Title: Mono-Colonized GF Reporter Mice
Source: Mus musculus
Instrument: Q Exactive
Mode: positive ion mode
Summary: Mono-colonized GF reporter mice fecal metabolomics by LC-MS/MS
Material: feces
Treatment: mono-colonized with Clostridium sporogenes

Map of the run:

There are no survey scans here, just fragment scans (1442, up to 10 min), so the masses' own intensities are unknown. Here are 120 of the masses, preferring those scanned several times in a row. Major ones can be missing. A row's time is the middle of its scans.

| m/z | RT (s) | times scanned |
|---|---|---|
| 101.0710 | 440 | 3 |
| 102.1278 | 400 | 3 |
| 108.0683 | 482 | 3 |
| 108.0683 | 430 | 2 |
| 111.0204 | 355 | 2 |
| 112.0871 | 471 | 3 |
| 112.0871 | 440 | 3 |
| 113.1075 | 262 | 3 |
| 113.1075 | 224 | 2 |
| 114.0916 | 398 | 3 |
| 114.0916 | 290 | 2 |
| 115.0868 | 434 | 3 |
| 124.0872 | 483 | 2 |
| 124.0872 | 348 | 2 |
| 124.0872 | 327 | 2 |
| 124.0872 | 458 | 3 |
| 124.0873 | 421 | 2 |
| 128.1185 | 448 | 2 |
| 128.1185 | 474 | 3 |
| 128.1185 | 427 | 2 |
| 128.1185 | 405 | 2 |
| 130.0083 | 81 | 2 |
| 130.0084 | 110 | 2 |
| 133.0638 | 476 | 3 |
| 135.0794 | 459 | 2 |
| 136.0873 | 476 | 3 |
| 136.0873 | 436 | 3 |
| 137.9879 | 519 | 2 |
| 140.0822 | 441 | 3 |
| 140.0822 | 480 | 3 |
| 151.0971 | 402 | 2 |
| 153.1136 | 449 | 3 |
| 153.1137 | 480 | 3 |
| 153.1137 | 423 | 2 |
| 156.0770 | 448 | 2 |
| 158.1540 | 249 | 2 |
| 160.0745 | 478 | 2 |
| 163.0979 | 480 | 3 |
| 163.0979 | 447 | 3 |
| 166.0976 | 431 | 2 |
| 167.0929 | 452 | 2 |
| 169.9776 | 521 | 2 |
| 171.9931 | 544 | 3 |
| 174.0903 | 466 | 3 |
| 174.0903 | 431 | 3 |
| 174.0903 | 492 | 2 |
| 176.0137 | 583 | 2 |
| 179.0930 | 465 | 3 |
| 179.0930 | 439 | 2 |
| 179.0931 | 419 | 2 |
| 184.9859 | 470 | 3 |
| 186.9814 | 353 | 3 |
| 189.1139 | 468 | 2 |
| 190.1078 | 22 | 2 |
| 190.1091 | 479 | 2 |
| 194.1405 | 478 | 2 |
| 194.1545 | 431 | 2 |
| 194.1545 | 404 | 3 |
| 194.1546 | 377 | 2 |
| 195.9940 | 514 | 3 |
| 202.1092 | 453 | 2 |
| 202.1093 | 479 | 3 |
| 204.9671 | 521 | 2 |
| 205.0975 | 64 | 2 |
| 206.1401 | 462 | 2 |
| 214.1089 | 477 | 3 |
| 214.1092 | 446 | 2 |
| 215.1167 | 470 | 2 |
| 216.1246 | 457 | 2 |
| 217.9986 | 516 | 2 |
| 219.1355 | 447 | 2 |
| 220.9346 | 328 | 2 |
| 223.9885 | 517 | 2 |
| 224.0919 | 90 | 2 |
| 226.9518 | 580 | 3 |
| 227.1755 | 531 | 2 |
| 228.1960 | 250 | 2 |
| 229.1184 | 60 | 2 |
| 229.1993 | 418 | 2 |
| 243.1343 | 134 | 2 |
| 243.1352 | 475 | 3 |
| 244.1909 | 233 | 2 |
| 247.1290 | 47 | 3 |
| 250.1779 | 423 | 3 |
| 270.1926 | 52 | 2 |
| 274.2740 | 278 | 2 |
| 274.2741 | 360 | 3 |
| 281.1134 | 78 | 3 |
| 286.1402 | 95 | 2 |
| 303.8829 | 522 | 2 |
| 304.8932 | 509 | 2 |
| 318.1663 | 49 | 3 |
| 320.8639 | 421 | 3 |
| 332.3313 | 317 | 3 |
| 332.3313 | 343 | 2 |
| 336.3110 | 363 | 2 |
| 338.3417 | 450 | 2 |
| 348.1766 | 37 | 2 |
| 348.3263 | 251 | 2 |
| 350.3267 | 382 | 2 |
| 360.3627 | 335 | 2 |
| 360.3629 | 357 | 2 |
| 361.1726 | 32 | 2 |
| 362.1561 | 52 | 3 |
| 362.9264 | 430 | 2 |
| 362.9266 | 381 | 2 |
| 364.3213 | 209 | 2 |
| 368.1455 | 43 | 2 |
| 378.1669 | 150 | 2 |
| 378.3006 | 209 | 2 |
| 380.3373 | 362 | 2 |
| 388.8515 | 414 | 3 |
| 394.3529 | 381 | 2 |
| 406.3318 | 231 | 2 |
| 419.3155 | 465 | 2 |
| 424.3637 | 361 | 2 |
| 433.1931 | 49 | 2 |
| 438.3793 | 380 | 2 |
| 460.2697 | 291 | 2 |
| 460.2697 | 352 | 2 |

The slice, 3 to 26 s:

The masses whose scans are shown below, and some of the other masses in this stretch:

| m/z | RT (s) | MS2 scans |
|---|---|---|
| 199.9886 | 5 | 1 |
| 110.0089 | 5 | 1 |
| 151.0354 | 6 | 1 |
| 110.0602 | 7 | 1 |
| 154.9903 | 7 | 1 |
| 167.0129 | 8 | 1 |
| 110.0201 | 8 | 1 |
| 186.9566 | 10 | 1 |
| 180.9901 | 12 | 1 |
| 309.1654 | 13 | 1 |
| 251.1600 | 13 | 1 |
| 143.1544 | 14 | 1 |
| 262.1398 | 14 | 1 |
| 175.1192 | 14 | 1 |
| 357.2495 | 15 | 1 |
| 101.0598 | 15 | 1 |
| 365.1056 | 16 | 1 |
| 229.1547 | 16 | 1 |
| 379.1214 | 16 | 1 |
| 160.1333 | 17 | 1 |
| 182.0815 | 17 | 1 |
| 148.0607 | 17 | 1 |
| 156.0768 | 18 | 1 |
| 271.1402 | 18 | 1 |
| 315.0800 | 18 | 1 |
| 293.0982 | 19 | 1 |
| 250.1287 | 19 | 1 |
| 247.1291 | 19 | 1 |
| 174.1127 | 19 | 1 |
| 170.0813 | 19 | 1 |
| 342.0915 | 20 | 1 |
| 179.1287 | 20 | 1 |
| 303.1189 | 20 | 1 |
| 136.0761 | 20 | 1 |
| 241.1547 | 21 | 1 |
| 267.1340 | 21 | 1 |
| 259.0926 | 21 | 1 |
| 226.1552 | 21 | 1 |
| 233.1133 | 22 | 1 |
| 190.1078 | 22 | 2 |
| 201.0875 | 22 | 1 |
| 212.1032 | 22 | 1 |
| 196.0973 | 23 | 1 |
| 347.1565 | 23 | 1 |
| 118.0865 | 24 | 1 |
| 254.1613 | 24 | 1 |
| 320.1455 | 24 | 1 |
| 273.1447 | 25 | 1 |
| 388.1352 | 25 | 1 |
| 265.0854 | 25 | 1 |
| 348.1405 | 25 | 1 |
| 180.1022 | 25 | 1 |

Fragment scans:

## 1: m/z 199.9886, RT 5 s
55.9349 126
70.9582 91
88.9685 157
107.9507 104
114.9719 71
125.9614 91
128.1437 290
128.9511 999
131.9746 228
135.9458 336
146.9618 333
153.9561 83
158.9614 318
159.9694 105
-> Reads as inorganic or metal-containing ion.

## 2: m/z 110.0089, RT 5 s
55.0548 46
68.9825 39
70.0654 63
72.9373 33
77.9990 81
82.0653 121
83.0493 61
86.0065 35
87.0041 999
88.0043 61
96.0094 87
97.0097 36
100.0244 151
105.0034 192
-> Likely magnesium adduct ion: MgC3H4NO2+.

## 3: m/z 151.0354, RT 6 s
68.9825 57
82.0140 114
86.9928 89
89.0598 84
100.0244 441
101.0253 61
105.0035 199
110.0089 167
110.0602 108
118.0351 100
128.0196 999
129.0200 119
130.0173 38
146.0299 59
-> Likely magnesium adduct ion: MgC5H7N2O2+.

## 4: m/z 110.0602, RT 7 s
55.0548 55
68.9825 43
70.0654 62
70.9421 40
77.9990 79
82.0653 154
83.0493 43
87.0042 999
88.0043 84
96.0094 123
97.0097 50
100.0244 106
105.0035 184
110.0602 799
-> The ion is C6H8NO+. A better scan would help confirm this. Some main peaks are unassigned, so the spectrum may be mixed.

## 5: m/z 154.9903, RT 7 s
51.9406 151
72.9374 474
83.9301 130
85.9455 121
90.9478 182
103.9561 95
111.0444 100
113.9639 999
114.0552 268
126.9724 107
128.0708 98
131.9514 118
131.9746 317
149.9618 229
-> Likely iron adduct ion: FeC4H7N2O+.

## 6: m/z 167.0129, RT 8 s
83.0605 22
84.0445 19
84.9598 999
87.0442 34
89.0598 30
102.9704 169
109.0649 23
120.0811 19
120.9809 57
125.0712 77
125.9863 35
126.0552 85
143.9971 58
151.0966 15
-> Reads as inorganic or metal-containing ion.

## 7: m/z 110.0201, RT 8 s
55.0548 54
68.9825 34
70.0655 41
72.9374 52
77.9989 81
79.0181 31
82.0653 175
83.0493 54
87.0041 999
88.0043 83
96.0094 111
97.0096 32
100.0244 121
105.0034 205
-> Reads as inorganic or metal-containing ion.

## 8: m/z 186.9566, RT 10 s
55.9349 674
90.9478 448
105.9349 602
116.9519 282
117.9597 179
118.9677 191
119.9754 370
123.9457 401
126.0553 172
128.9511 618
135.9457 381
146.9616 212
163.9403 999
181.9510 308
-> Reads as inorganic or metal-containing ion.

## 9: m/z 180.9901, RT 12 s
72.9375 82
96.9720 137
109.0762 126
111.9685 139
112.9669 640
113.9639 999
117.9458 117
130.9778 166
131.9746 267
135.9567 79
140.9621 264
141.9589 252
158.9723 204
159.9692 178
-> Reads as inorganic or metal-containing ion.

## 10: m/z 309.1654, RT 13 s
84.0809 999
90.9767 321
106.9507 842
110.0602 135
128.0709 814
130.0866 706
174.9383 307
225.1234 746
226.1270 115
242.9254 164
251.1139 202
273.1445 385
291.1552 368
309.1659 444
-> [M+H]+ of C12H24N2O7; probably fructosyl-lysine, NC(CCCCNCC(=O)C(O)C(O)C(O)CO)C(=O)O or a near isomer.
Possible structures for C12H24N2O7 [M+H]+ (probability): fructosyl-lysine, NC(CCCCNCC(=O)C(O)C(O)C(O)CO)C(=O)O, p=0.48; NC(CCCCNC1(CO)OC(CO)C(O)C1O)C(=O)O, p=0.05; NC(CCCCNCC1(O)OCC(O)C(O)C1O)C(=O)O, p=0.04; NCCCCC(NCC1(O)OC(CO)C(O)C1O)C(=O)O, p=0.04; NCCCCC(NCC(=O)C(O)C(O)C(O)CO)C(=O)O, p=0.03; other, p=0.36
Fragment ions: 309.1659: C12H25N2O7+ (precursor); 291.1552: C12H23N2O6+; 273.1445: C12H21N2O5+; 251.1139: C10H19O7+; 225.1234: C11H17N2O3+; 130.0866: C6H12NO2+; 128.0709: C6H10NO2+; 110.0602: C6H8NO+; 84.0809: C5H10N+

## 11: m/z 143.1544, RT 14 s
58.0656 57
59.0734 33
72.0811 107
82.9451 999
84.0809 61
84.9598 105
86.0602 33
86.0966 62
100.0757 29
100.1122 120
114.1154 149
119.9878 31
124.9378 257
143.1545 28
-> The ion is C8H19N2+. Some main peaks are unassigned, so the spectrum may be mixed.

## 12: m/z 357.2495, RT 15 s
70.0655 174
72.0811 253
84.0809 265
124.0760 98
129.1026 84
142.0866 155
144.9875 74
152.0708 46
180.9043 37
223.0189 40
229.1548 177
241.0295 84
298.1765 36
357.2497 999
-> Tentative composition C17H33N4O4+. A better scan would help confirm this.
Fragment ions: 357.2497: C17H33N4O4+ (precursor); 298.1765: C14H24N3O4+; 229.1548: C11H21N2O3+; 152.0708: C8H10NO2+; 142.0866: C7H12NO2+; 129.1026: C6H13N2O+; 124.0760: C7H10NO+; 84.0809: C5H10N+; 72.0811: C4H10N+; 70.0655: C4H8N+

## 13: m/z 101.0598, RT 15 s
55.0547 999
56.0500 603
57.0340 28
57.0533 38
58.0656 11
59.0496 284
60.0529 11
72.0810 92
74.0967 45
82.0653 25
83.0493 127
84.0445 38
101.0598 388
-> The ion is C5H9O2+. May be an in-source fragment.
Fragment ions: 101.0598: C5H9O2+ (precursor); 83.0493: C5H7O+; 59.0496: C3H7O+; 55.0547: C4H7+

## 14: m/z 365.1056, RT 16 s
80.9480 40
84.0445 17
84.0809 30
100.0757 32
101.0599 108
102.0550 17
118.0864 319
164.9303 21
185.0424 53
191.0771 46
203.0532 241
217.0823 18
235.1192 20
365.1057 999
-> The ion is C12H22NaO11+. A better scan would help confirm this.

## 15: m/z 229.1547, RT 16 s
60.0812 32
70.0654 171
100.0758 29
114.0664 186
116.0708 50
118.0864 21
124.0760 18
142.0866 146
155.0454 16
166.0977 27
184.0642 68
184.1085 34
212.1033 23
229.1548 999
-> The ion is C11H21N2O3+. A better scan would help confirm this.
Possible structures for C11H20N2O3 [M]+ (probability): Tmap, CC(C(=O)N1CCCC1C(=O)[O-])[N+](C)(C)C, p=0.10; other, p=0.90
Fragment ions: 229.1548: C11H21N2O3+ (precursor); 142.0866: C7H12NO2+; 124.0760: C7H10NO+; 118.0864: C5H12NO2+; 100.0758: C5H10NO+; 70.0654: C4H8N+; 60.0812: C3H10N+

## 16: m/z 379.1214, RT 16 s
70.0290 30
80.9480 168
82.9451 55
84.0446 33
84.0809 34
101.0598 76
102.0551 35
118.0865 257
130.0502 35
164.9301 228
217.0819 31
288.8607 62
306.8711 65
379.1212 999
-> Small ions: 130.0502 C5H8NO3+, 118.0865 C5H12NO2+, 102.0551 C4H8NO2+, 84.0809 C5H10N+, 84.0446 C4H6NO+, 70.0290 C3H4NO+.

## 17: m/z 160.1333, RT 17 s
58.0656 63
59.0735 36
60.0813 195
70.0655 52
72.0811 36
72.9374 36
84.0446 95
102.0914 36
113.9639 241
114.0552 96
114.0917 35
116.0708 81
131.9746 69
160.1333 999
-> The ion is C8H18NO2+.
Fragment ions: 160.1333: C8H18NO2+ (precursor); 116.0708: C5H10NO2+; 114.0917: C6H12NO+; 102.0914: C5H12NO+; 84.0446: C4H6NO+; 72.0811: C4H10N+; 70.0655: C4H8N+; 60.0813: C3H10N+; 58.0656: C3H8N+

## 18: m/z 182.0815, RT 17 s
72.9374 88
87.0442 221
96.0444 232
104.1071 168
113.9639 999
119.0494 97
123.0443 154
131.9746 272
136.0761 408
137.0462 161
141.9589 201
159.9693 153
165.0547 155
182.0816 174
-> Tentative composition C9H12NO3+. Some main peaks are unassigned, so the spectrum may be mixed.

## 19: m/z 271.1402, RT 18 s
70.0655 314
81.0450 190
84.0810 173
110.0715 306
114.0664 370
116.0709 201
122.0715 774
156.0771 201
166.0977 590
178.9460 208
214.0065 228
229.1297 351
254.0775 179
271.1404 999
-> [M+H]+ of C11H18N4O4; best candidate, uncertain: CC(=O)NC(CCCNc1nc(O)c(C)[nH]1)C(=O)O. Likely class: Carboxylic acids and derivatives.
Possible structures for C11H18N4O4 [M+H]+ (probability): CC(=O)NC(CCCNc1nc(O)c(C)[nH]1)C(=O)O, p=0.54; other, p=0.46
Fragment ions: 271.1404: C11H19N4O4+ (precursor); 229.1297: C9H17N4O3+; 166.0977: C8H12N3O+; 156.0771: C6H10N3O2+; 122.0715: C6H8N3+; 116.0709: C5H10NO2+; 114.0664: C4H8N3O+; 110.0715: C5H8N3+; 84.0810: C5H10N+; 81.0450: C4H5N2+; 70.0655: C4H8N+

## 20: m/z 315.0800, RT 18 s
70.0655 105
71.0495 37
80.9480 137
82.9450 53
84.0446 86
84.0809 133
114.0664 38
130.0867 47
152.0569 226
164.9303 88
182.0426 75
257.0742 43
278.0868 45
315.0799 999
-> The ion is C10H16N2NaO8+. Likely class: Carboxylic acids and derivatives. Another ion of the same compound would help confirm this.
Fragment ions: 315.0799: C10H16N2NaO8+ (precursor); 278.0868: C10H16NO8+; 257.0742: C8H14N2NaO6+; 182.0426: C6H9NNaO4+; 130.0867: C6H12NO2+; 84.0809: C5H10N+; 84.0446: C4H6NO+; 71.0495: C4H7O+; 70.0655: C4H8N+

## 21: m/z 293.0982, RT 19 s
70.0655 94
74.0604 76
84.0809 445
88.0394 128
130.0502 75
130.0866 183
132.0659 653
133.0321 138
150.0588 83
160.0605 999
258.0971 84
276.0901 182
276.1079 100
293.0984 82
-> C10H17N2O8+; most likely C10H16N2O8 as [M+H]+. No structure assigned. Likely class: Carboxylic acids and derivatives.
Possible structures for C10H16N2O8 [M+H]+ (probability): EDTA, O=C(O)CN(CCN(CC(=O)O)CC(=O)O)CC(=O)O, p=0.33; C=COON(CCN(CC(=O)O)CC(=O)O)OOC=C, p=0.05; O=CC(O)N(CCN(CC(=O)O)CC(=O)O)CC(=O)O, p=0.04; CC(=O)ON(CCN(CC(=O)O)CC(=O)O)CC(=O)O, p=0.03; other, p=0.55
Fragment ions: 293.0984: C10H17N2O8+ (precursor); 160.0605: C6H10NO4+; 132.0659: C5H10NO3+; 130.0866: C6H12NO2+; 130.0502: C5H8NO3+; 88.0394: C3H6NO2+; 84.0809: C5H10N+; 74.0604: C3H8NO+; 70.0655: C4H8N+

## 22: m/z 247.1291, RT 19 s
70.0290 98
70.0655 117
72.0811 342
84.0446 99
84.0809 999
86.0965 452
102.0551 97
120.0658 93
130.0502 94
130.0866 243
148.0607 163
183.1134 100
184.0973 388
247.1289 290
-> C10H19N2O5+; most likely C10H18N2O5 as [M+H]+. No structure assigned. Likely class: Carboxylic acids and derivatives.
Fragment ions: 247.1289: C10H19N2O5+ (precursor); 184.0973: C9H14NO3+; 183.1134: C9H15N2O2+; 148.0607: C5H10NO4+; 130.0866: C6H12NO2+; 130.0502: C5H8NO3+; 120.0658: C4H10NO3+; 102.0551: C4H8NO2+; 86.0965: C5H12N+; 84.0809: C5H10N+; 84.0446: C4H6NO+; 72.0811: C4H10N+; 70.0655: C4H8N+; 70.0290: C3H4NO+

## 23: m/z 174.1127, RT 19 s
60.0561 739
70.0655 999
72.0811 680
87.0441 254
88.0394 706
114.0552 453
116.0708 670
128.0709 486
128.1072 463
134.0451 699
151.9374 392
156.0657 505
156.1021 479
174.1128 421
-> C8H16NO3+; most likely C8H15NO3 as [M+H]+. No structure assigned.
Fragment ions: 174.1128: C8H16NO3+ (precursor); 156.1021: C8H14NO2+; 128.1072: C7H14NO+; 128.0709: C6H10NO2+; 116.0708: C5H10NO2+; 114.0552: C5H8NO2+; 88.0394: C3H6NO2+; 87.0441: C4H7O2+; 72.0811: C4H10N+; 70.0655: C4H8N+

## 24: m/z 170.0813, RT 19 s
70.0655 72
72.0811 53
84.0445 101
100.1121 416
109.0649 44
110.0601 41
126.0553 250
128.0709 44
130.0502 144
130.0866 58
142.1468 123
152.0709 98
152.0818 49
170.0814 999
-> Tentative composition C8H12NO3+.
Fragment ions: 170.0814: C8H12NO3+ (precursor); 152.0709: C8H10NO2+; 130.0502: C5H8NO3+; 128.0709: C6H10NO2+; 126.0553: C6H8NO2+; 110.0601: C6H8NO+; 109.0649: C7H9O+; 84.0445: C4H6NO+; 72.0811: C4H10N+; 70.0655: C4H8N+

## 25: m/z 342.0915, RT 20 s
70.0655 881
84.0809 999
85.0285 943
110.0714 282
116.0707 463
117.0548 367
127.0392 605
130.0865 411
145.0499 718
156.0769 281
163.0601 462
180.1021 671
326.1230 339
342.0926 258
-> C11H17N3NaO8+; most likely C11H17N3O8 as [M+Na]+. No structure assigned. Another ion of the same compound would help confirm this.
Fragment ions: 342.0926: C11H17N3NaO8+ (precursor); 180.1021: C10H14NO2+; 163.0601: C6H11O5+; 156.0769: C6H10N3O2+; 145.0499: C6H9O4+; 130.0865: C6H12NO2+; 127.0392: C6H7O3+; 117.0548: C5H9O3+; 116.0707: C5H10NO2+; 110.0714: C5H8N3+; 85.0285: C4H5O2+; 84.0809: C5H10N+; 70.0655: C4H8N+

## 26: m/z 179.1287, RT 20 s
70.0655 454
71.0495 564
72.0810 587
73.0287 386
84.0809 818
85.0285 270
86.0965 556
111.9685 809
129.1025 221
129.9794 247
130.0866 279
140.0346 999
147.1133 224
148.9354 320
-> Small ions: 86.0965 C5H12N+, 84.0809 C5H10N+, 72.0810 C4H10N+, 70.0655 C4H8N+. Commonly read as 86.0965 (leucine or isoleucine immonium), 84.0809 (lysine or pipecolate immonium), 70.0655 (proline immonium), though other structures fit.

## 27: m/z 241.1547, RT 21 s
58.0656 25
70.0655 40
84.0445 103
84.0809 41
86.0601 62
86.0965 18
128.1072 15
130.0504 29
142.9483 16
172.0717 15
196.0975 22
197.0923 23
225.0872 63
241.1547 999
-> Tentative composition C12H21N2O3+. A better scan would help confirm this.
Fragment ions: 241.1547: C12H21N2O3+ (precursor); 197.0923: C9H13N2O3+; 196.0975: C10H14NO3+; 130.0504: C5H8NO3+; 128.1072: C7H14NO+; 86.0965: C5H12N+; 86.0601: C4H8NO+; 84.0809: C5H10N+; 84.0445: C4H6NO+; 70.0655: C4H8N+; 58.0656: C3H8N+

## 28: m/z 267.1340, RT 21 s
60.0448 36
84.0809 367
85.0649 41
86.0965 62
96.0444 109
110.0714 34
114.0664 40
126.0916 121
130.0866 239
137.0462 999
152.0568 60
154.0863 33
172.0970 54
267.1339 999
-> The ion is C13H19N2O4+. A better scan would help confirm this.

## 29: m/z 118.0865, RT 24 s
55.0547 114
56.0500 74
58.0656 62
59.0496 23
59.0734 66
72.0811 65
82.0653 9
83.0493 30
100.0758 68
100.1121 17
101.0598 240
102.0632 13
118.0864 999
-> The ion is C5H12NO2+. Likely class: Fatty Acyls. May be an in-source fragment.
Fragment ions: 118.0864: C5H12NO2+ (precursor); 101.0598: C5H9O2+; 100.0758: C5H10NO+; 83.0493: C5H7O+; 72.0811: C4H10N+; 59.0496: C3H7O+; 58.0656: C3H8N+; 56.0500: C3H6N+; 55.0547: C4H7+

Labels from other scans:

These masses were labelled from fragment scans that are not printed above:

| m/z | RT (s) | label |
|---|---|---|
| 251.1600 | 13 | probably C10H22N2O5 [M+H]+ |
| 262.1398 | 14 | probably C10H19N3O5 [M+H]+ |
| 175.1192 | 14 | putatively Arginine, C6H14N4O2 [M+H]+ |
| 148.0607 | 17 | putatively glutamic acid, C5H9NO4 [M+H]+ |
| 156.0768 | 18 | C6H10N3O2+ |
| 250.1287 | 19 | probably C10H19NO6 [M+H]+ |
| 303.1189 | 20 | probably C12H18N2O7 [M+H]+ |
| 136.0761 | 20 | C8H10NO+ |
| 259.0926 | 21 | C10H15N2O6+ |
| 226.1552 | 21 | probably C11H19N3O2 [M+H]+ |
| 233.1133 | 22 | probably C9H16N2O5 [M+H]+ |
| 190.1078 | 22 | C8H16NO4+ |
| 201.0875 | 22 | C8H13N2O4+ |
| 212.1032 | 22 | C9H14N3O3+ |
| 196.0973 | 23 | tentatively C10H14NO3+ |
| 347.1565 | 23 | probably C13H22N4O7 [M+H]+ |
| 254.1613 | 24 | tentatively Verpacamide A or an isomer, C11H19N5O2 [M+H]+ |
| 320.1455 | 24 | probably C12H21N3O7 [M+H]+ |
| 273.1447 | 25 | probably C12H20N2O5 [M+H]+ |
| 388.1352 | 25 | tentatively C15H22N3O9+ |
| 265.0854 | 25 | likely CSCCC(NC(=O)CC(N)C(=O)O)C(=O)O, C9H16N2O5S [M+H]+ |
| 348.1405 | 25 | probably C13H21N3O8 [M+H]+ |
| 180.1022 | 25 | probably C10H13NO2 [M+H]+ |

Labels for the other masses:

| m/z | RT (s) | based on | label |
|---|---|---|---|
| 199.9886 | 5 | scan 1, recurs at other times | probably an inorganic or metal-containing ion (perhaps background, or a peak's tail) |
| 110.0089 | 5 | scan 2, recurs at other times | probably a magnesium adduct ion (perhaps background, or a peak's tail) |
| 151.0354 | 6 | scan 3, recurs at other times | probably a magnesium adduct ion (perhaps background, or a peak's tail) |
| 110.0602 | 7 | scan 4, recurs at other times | probably C6H8NO+ (the spectrum may be mixed) (perhaps background, or a peak's tail) |
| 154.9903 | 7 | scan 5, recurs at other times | probably an iron adduct ion (perhaps background, or a peak's tail) |
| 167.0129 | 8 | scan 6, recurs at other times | probably an inorganic or metal-containing ion (perhaps background, or a peak's tail) |
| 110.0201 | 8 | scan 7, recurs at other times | probably an inorganic or metal-containing ion (perhaps background, or a peak's tail) |
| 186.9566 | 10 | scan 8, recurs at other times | probably an inorganic or metal-containing ion (perhaps background, or a peak's tail) |
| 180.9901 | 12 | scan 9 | probably an inorganic or metal-containing ion |
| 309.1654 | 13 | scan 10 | likely fructosyl-lysine or an isomer, C12H24N2O7 [M+H]+ |
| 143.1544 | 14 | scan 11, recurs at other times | probably C8H19N2+ (the spectrum may be mixed) (perhaps background, or a peak's tail) |
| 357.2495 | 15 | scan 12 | tentatively C17H33N4O4+ |
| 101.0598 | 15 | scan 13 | C5H9O2+ |
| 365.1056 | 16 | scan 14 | probably C12H22NaO11+ |
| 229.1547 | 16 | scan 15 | probably C11H21N2O3+ |
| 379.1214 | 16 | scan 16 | unknown |
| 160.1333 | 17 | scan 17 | C8H18NO2+ |
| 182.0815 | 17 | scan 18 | tentatively C9H12NO3+ (the spectrum may be mixed) |
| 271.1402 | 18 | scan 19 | tentatively CC(=O)NC(CCCNc1nc(O)c(C)[nH]1)C(=O)O, C11H18N4O4 [M+H]+ |
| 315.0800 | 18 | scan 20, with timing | probably [M+Na]+ of the molecule that gives 293.0982 (C10H16N2O8) |
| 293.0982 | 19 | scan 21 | probably C10H16N2O8 [M+H]+ |
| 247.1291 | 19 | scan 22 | probably C10H18N2O5 [M+H]+ |
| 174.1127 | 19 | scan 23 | probably C8H15NO3 [M+H]+ |
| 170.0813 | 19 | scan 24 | tentatively C8H12NO3+ |
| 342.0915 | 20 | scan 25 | probably C11H17N3O8 [M+Na]+ |
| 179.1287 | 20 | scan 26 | unknown |
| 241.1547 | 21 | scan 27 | tentatively C12H21N2O3+ |
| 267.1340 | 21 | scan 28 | probably C13H19N2O4+ |
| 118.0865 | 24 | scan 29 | C5H12NO2+ |

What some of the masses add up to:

- At 19 s, 2 masses probably come from one molecule, C10H16N2O8: 293.0982 [M+H]+ and 315.0800 [M+Na]+.